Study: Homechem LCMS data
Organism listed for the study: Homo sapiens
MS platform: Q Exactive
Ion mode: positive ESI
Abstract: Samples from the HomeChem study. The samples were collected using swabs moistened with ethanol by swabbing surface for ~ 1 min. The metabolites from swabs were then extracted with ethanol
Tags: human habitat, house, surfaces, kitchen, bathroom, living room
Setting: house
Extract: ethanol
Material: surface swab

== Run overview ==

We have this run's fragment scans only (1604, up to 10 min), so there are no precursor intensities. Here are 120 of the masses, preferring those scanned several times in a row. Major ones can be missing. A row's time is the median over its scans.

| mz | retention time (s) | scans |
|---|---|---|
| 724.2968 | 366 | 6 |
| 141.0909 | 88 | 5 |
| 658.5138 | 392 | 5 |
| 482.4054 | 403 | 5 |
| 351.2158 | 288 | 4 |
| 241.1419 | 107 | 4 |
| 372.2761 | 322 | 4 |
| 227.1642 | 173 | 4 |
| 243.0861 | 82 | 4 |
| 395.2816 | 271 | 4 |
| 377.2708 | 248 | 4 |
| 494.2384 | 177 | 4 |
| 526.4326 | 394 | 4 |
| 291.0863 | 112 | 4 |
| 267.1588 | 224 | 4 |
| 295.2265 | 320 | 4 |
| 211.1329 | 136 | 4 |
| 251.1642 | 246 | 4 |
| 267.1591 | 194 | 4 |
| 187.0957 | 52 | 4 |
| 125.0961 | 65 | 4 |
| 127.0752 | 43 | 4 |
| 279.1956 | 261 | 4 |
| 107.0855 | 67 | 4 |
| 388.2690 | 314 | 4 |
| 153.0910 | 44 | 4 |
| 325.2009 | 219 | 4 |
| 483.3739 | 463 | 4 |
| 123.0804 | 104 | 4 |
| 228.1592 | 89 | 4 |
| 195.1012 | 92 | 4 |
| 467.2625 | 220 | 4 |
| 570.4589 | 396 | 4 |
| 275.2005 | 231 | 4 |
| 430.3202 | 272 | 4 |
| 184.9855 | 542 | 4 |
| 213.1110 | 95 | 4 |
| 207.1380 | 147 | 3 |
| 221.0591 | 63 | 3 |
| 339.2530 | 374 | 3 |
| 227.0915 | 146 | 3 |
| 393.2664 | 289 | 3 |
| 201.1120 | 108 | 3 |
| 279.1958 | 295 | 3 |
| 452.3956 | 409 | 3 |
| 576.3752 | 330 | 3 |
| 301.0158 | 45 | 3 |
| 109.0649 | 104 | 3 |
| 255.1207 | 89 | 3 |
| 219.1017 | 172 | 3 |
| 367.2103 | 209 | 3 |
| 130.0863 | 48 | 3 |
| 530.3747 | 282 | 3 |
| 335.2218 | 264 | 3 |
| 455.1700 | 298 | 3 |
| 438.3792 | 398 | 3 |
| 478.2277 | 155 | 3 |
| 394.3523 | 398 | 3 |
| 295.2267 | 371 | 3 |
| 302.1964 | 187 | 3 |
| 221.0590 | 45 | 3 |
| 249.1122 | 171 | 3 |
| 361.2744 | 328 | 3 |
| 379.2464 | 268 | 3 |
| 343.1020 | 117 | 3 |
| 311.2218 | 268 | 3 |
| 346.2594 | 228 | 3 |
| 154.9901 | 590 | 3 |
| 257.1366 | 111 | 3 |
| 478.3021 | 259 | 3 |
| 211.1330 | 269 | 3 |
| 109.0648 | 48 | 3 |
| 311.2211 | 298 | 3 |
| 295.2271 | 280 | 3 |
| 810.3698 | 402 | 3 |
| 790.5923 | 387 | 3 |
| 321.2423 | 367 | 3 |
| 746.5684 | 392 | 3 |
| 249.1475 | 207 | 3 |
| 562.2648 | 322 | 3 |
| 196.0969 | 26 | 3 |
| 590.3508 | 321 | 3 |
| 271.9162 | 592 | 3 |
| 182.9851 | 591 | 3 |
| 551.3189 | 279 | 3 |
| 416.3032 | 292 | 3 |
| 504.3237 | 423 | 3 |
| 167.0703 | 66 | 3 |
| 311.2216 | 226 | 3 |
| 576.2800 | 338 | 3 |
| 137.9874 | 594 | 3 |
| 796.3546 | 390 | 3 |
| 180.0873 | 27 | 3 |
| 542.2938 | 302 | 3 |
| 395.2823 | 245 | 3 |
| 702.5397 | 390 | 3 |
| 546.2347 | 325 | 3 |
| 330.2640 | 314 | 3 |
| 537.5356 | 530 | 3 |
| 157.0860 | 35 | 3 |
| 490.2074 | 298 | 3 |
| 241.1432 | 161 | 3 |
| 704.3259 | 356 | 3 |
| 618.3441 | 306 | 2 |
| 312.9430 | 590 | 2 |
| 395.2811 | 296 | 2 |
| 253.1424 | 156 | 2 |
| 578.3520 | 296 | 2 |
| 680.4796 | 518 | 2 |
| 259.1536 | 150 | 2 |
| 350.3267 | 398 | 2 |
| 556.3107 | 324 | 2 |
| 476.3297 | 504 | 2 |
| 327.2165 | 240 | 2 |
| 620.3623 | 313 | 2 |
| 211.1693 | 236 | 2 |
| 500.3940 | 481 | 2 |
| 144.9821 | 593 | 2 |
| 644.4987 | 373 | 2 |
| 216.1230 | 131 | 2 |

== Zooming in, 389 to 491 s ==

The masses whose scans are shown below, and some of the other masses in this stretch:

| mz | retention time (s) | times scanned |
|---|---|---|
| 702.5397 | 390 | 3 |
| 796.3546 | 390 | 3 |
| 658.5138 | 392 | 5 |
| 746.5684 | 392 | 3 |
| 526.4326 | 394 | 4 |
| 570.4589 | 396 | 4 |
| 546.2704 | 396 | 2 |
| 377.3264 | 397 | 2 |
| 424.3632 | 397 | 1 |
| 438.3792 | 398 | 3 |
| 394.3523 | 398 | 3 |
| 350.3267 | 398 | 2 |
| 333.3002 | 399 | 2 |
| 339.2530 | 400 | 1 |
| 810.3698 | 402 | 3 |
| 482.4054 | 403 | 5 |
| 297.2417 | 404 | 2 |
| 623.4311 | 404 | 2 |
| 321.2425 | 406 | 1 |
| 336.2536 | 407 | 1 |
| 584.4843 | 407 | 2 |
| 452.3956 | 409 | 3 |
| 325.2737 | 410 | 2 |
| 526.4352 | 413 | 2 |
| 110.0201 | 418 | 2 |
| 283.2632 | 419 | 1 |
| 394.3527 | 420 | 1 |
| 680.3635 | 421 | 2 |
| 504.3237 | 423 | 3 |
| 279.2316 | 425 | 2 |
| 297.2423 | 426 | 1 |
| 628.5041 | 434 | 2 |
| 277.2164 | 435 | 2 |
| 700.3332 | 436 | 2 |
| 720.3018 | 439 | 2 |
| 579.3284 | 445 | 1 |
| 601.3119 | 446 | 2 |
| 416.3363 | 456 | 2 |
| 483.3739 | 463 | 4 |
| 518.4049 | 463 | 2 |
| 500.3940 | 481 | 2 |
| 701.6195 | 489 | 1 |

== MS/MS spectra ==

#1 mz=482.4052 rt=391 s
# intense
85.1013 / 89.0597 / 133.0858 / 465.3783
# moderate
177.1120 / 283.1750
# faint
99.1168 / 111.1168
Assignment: Ion C25H56NO7+, likely [M+NH4]+ of C25H52O7; structure open.
Assigned peaks:
- 465.3783: C25H53O7+
- 283.1750: C12H27O7+
- 111.1168: C8H15+
- 99.1168: C7H15+
- 85.1013: C6H13+

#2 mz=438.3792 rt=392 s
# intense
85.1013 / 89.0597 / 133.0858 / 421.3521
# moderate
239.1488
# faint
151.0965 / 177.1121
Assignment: Ion C23H52NO6+, likely [M+NH4]+ of C23H48O6; structure open.
Assigned peaks:
- 421.3521: C23H49O6+
- 239.1488: C10H23O6+
- 151.0965: C6H15O4+
- 85.1013: C6H13+

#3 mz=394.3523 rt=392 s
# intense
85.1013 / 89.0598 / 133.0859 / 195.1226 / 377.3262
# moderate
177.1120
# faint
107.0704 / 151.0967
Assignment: Ion C21H48NO5+, likely [M+NH4]+ of C21H44O5; structure open.
Chance of each structure for C21H44O5 [M+NH4]+:
- 2-[2-[2-(2-tridecoxyethoxy)ethoxy]ethoxy]ethanol, CCCCCCCCCCCCCOCCOCCOCCOCCO 0.39
- 2-[2-[2-[2-(11-methyldodecoxy)ethoxy]ethoxy]ethoxy]ethanol, CC(C)CCCCCCCCCCOCCOCCOCCOCCO 0.11
- CCCCCCCCCC(C)CCOCCOCCOCCOCCO (in silico) 0.03
- none of these 0.47
Assigned peaks:
- 377.3262: C21H45O5+
- 195.1226: C8H19O5+
- 151.0967: C6H15O4+
- 107.0704: C4H11O3+
- 85.1013: C6H13+

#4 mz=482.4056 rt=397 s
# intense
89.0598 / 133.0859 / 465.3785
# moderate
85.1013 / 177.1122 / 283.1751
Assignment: Ion C25H56NO7+, likely [M+NH4]+ of C25H52O7; structure open. Likely class: Organooxygen compounds.
Assigned peaks:
- 465.3785: C25H53O7+
- 283.1751: C12H27O7+
- 85.1013: C6H13+

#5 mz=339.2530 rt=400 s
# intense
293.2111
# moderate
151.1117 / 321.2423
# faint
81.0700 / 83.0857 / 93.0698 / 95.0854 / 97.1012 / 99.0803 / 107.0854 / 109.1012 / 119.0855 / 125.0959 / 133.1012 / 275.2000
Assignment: Composition C20H35O4+; not identified further.
Assigned peaks:
- 321.2423: C20H33O3+
- 293.2111: C18H29O3+
- 275.2000: C18H27O2+
- 151.1117: C10H15O+
- 119.0855: C9H11+
- 109.1012: C8H13+
- 107.0854: C8H11+
- 99.0803: C6H11O+
- 97.1012: C7H13+
- 95.0854: C7H11+
- 93.0698: C7H9+
- 83.0857: C6H11+
- 81.0700: C6H9+

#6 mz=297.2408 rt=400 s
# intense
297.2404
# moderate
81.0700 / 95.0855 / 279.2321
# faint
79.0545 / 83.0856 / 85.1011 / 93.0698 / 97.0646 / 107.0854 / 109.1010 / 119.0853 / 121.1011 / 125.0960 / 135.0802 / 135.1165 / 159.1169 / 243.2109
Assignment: [M+H]+ of C18H32O3. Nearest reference: FA 18:2;O; the fit is partial. The places of the oxygens and of any double bond are not determined.
Assigned peaks:
- 297.2404: C18H33O3+ (precursor)
- 279.2321: C18H31O2+
- 243.2109: C18H27+
- 159.1169: C12H15+
- 135.1165: C10H15+
- 119.0853: C9H11+
- 109.1010: C8H13+
- 107.0854: C8H11+
- 97.0646: C6H9O+
- 95.0855: C7H11+
- 93.0698: C7H9+
- 85.1011: C6H13+
- 83.0856: C6H11+
- 81.0700: C6H9+
- 79.0545: C6H7+

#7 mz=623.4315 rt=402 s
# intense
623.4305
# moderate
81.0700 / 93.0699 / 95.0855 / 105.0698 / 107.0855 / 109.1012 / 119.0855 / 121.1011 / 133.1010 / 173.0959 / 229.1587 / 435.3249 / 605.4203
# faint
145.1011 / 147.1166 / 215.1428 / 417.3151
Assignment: Composition C39H59O6+; not identified further.
Assigned peaks:
- 623.4305: C39H59O6+ (precursor)
- 605.4203: C39H57O5+
- 435.3249: C30H43O2+
- 417.3151: C30H41O+
- 229.1587: C16H21O+
- 215.1428: C15H19O+
- 173.0959: C12H13O+
- 147.1166: C11H15+
- 145.1011: C11H13+
- 119.0855: C9H11+
- 109.1012: C8H13+
- 107.0855: C8H11+
- 105.0698: C8H9+
- 95.0855: C7H11+
- 93.0699: C7H9+
- 81.0700: C6H9+

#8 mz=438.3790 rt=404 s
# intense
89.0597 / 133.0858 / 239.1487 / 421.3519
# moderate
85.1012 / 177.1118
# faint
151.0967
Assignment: Ion C23H52NO6+, likely [M+NH4]+ of C23H48O6; structure open. Likely class: Organooxygen compounds.
Assigned peaks:
- 421.3519: C23H49O6+
- 239.1487: C10H23O6+
- 151.0967: C6H15O4+
- 85.1012: C6H13+

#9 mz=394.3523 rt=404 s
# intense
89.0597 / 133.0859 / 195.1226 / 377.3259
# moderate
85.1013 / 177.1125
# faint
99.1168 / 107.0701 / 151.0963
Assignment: Ion C21H48NO5+, likely [M+NH4]+ of C21H44O5; structure open.
Chance of each structure for C21H44O5 [M+NH4]+:
- 2-[2-[2-(2-tridecoxyethoxy)ethoxy]ethoxy]ethanol, CCCCCCCCCCCCCOCCOCCOCCOCCO 0.13
- 2-[2-[2-(2-tridecan-7-yloxyethoxy)ethoxy]ethoxy]ethanol, CCCCCCC(CCCCCC)OCCOCCOCCOCCO 0.06
- CCCCCCCCCCCC(C)OCCOCCOCCOCCO (in silico) 0.04
- none of these 0.77
Assigned peaks:
- 377.3259: C21H45O5+
- 195.1226: C8H19O5+
- 151.0963: C6H15O4+
- 107.0701: C4H11O3+
- 99.1168: C7H15+
- 85.1013: C6H13+

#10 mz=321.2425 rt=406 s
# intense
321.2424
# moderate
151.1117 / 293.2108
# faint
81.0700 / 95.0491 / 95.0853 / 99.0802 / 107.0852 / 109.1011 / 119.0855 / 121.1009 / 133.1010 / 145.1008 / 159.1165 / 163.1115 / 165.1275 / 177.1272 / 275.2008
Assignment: Ion C20H33O3+, likely [M+H]+ of C20H32O3; structure open.
Assigned peaks:
- 321.2424: C20H33O3+ (precursor)
- 293.2108: C18H29O3+
- 275.2008: C18H27O2+
- 177.1272: C12H17O+
- 165.1275: C11H17O+
- 163.1115: C11H15O+
- 159.1165: C12H15+
- 151.1117: C10H15O+
- 145.1008: C11H13+
- 119.0855: C9H11+
- 109.1011: C8H13+
- 107.0852: C8H11+
- 99.0802: C6H11O+
- 95.0853: C7H11+
- 95.0491: C6H7O+
- 81.0700: C6H9+

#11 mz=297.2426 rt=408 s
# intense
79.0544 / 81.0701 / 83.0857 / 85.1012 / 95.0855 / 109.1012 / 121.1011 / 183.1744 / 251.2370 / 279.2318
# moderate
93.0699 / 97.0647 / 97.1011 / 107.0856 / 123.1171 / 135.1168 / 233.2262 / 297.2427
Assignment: Composition C18H33O3+; not identified further.
Assigned peaks:
- 297.2427: C18H33O3+ (precursor)
- 279.2318: C18H31O2+
- 251.2370: C17H31O+
- 233.2262: C17H29+
- 183.1744: C12H23O+
- 135.1168: C10H15+
- 123.1171: C9H15+
- 109.1012: C8H13+
- 107.0856: C8H11+
- 97.1011: C7H13+
- 97.0647: C6H9O+
- 95.0855: C7H11+
- 93.0699: C7H9+
- 85.1012: C6H13+
- 83.0857: C6H11+
- 81.0701: C6H9+
- 79.0544: C6H7+

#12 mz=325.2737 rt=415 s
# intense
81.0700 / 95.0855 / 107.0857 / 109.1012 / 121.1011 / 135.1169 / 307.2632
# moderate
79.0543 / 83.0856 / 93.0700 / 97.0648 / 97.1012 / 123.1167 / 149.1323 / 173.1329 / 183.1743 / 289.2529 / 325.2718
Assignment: Level 3: related to FA 20:2, with +O (+15.9949 Da). 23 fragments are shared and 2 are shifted. That gives C20H36O3 ([M+H]+). Probably an extra oxygen (hydroxylated or oxidized form); the site is not known. The scaffold is a hypothesis.
Assigned peaks:
- 325.2718: C20H37O3+ (precursor)
- 307.2632: C20H35O2+
- 289.2529: C20H33O+
- 149.1323: C11H17+
- 135.1169: C10H15+
- 123.1167: C9H15+
- 109.1012: C8H13+
- 107.0857: C8H11+
- 97.1012: C7H13+
- 97.0648: C6H9O+
- 95.0855: C7H11+
- 93.0700: C7H9+
- 83.0856: C6H11+
- 81.0700: C6H9+
- 79.0543: C6H7+

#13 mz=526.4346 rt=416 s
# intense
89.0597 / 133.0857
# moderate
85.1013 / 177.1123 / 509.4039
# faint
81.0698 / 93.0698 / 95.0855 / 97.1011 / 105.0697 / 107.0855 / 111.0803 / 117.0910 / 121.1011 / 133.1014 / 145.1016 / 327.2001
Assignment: Ion C27H60NO8+, likely [M+NH4]+ of C27H56O8; structure open. Likely class: Organooxygen compounds.
Chance of each structure for C27H56O8 [M+NH4]+:
- CCCCCCCCCCCCCOCCOCCOCCOCCOCCOCCOCCO 0.19
- CCCCCCCCCCCC(C)OCCOCCOCCOCCOCCOCCOCCO (in silico) 0.10
- none of these 0.71
Assigned peaks:
- 509.4039: C27H57O8+
- 327.2001: C14H31O8+
- 145.1016: C11H13+
- 117.0910: C6H13O2+
- 111.0803: C7H11O+
- 107.0855: C8H11+
- 105.0697: C8H9+
- 97.1011: C7H13+
- 95.0855: C7H11+
- 93.0698: C7H9+
- 85.1013: C6H13+
- 81.0698: C6H9+

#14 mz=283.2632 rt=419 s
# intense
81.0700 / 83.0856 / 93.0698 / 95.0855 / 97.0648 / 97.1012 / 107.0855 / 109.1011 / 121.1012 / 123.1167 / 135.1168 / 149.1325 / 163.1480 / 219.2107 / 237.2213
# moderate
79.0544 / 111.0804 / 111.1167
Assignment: Composition C18H35O2+; not identified further.
Assigned peaks:
- 237.2213: C16H29O+
- 219.2107: C16H27+
- 149.1325: C11H17+
- 135.1168: C10H15+
- 123.1167: C9H15+
- 111.1167: C8H15+
- 111.0804: C7H11O+
- 109.1011: C8H13+
- 107.0855: C8H11+
- 97.1012: C7H13+
- 97.0648: C6H9O+
- 95.0855: C7H11+
- 93.0698: C7H9+
- 83.0856: C6H11+
- 81.0700: C6H9+
- 79.0544: C6H7+

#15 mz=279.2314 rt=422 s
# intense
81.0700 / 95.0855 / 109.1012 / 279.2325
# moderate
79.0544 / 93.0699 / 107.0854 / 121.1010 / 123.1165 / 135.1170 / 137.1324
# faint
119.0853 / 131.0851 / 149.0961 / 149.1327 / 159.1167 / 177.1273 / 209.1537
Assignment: Level 3: C18H30O2 | [M+H]+ | FA 18:3 or isomer. Double-bond position and branching are not determined.
Assigned peaks:
- 279.2325: C18H31O2+ (precursor)
- 209.1537: C13H21O2+
- 177.1273: C12H17O+
- 149.1327: C11H17+
- 149.0961: C10H13O+
- 137.1324: C10H17+
- 135.1170: C10H15+
- 131.0851: C10H11+
- 123.1165: C9H15+
- 119.0853: C9H11+
- 109.1012: C8H13+
- 107.0854: C8H11+
- 95.0855: C7H11+
- 93.0699: C7H9+
- 81.0700: C6H9+
- 79.0544: C6H7+

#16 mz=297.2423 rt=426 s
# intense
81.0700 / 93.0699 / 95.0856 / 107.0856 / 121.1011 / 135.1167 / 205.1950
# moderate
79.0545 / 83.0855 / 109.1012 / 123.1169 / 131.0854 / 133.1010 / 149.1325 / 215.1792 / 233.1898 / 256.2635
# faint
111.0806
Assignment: Composition C18H33O3+; not identified further.
Assigned peaks:
- 233.1898: C16H25O+
- 215.1792: C16H23+
- 205.1950: C15H25+
- 149.1325: C11H17+
- 135.1167: C10H15+
- 131.0854: C10H11+
- 123.1169: C9H15+
- 111.0806: C7H11O+
- 109.1012: C8H13+
- 107.0856: C8H11+
- 95.0856: C7H11+
- 93.0699: C7H9+
- 83.0855: C6H11+
- 81.0700: C6H9+
- 79.0545: C6H7+

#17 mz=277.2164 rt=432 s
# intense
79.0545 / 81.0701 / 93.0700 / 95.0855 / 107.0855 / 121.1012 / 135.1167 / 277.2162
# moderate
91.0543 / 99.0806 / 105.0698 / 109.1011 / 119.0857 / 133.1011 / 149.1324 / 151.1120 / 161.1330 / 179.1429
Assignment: Composition C18H29O2+; not identified further.
Assigned peaks:
- 277.2162: C18H29O2+ (precursor)
- 179.1429: C12H19O+
- 161.1330: C12H17+
- 151.1120: C10H15O+
- 149.1324: C11H17+
- 135.1167: C10H15+
- 119.0857: C9H11+
- 109.1011: C8H13+
- 107.0855: C8H11+
- 105.0698: C8H9+
- 99.0806: C6H11O+
- 95.0855: C7H11+
- 93.0700: C7H9+
- 91.0543: C7H7+
- 81.0701: C6H9+
- 79.0545: C6H7+

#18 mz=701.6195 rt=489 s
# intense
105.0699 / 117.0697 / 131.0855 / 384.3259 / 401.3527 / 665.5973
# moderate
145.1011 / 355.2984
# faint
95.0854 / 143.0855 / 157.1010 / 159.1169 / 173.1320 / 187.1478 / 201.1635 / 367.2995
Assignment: Tentatively CCCCCCC(O)CCCCCCCCCCC(=O)NCc1cccc(CNC(=O)CCCCCCCCCCC(O)CCCCCC)c1 or a related isomer (C44H80N2O4, [M+H]+).
Assigned peaks:
- 665.5973: C44H77N2O2+
- 401.3527: C26H45N2O+
- 384.3259: C26H42NO+
- 367.2995: C26H39O+
- 355.2984: C25H39O+
- 201.1635: C15H21+
- 187.1478: C14H19+
- 173.1320: C13H17+
- 159.1169: C12H15+
- 157.1010: C12H13+
- 145.1011: C11H13+
- 143.0855: C11H11+
- 131.0855: C10H11+
- 117.0697: C9H9+
- 105.0699: C8H9+
- 95.0854: C7H11+

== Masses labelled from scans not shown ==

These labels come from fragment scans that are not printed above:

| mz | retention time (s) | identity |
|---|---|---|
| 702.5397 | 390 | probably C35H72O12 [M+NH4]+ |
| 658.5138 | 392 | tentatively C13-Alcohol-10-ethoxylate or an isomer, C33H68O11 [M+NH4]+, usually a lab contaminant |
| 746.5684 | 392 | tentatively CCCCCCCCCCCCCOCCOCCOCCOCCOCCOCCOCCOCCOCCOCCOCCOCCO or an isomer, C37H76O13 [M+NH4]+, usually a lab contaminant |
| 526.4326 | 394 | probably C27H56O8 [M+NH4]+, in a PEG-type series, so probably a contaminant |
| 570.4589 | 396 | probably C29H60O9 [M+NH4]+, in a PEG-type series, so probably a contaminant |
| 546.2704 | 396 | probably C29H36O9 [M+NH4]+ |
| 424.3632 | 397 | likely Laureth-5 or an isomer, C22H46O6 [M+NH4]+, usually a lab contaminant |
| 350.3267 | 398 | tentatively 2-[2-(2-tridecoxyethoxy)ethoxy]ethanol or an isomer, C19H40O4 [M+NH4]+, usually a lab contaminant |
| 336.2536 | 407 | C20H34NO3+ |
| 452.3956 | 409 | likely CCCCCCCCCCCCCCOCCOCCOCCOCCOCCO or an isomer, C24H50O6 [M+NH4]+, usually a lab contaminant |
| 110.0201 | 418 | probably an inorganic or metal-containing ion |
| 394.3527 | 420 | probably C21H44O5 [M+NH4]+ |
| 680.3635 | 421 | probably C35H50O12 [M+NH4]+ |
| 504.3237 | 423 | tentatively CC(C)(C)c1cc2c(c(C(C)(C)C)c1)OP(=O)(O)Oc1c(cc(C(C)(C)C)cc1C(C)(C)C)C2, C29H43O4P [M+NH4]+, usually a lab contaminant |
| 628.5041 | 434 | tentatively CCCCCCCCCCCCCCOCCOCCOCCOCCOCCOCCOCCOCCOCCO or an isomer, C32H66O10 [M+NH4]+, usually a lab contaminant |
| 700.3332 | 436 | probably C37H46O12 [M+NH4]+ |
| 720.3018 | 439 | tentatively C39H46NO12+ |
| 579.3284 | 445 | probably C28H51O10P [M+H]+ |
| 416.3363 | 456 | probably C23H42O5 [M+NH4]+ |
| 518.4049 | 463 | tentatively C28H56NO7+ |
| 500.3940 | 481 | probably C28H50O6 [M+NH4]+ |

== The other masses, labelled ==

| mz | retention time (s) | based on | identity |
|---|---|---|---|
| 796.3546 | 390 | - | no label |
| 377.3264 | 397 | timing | probably [M+H]+ of the molecule that gives 394.3523 (C21H44O5), in a PEG-type series, so probably a contaminant |
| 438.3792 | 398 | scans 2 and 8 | probably C23H48O6 [M+NH4]+, in a PEG-type series, so probably a contaminant |
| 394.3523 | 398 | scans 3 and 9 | probably C21H44O5 [M+NH4]+, in a PEG-type series, so probably a contaminant |
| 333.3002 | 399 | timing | probably [M+H]+ of the molecule that gives 350.3267 (tentatively 2-[2-(2-tridecoxyethoxy)ethoxy]ethanol or an isomer), usually a lab contaminant |
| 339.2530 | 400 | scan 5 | C20H35O4+ |
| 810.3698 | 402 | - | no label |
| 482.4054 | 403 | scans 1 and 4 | probably C25H52O7 [M+NH4]+, in a PEG-type series, so probably a contaminant |
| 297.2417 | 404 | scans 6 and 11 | tentatively FA 18:2;O or an isomer, C18H32O3 [M+H]+ |
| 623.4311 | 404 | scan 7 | C39H59O6+ |
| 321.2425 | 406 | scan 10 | probably C20H32O3 [M+H]+ |
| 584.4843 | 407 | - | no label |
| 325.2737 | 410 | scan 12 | probably C20H36O3 [M+H]+ |
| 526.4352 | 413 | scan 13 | probably C27H56O8 [M+NH4]+ |
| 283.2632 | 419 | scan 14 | C18H35O2+ |
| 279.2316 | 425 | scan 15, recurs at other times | tentatively FA 18:3 or an isomer, C18H30O2 [M+H]+ (perhaps background, or a peak's tail) |
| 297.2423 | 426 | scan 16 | C18H33O3+ |
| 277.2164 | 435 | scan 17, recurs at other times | C18H29O2+ (perhaps background, or a peak's tail) |
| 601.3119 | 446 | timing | probably [M+Na]+ of the molecule that gives 579.3284 (C28H51O10P) |
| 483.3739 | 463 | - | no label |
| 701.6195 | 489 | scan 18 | tentatively CCCCCCC(O)CCCCCCCCCCC(=O)NCc1cccc(CNC(=O)CCCCCCCCCCC(O)CCCCCC)c1 or an isomer, C44H80N2O4 [M+H]+, usually a lab contaminant |

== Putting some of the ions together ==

- At 398 s, 2 masses probably come from one molecule, C21H44O5, in a PEG-type series, so probably a contaminant: 394.3523 [M+NH4]+ and 377.3264 [M+H]+.
- At 398 s, 2 masses probably come from one molecule, tentatively 2-[2-(2-tridecoxyethoxy)ethoxy]ethanol or an isomer (C19H40O4), usually a lab contaminant: 350.3267 [M+NH4]+ and 333.3002 [M+H]+.
- At 445 s, 2 masses probably come from one molecule, C28H51O10P: 579.3284 [M+H]+ and 601.3119 [M+Na]+.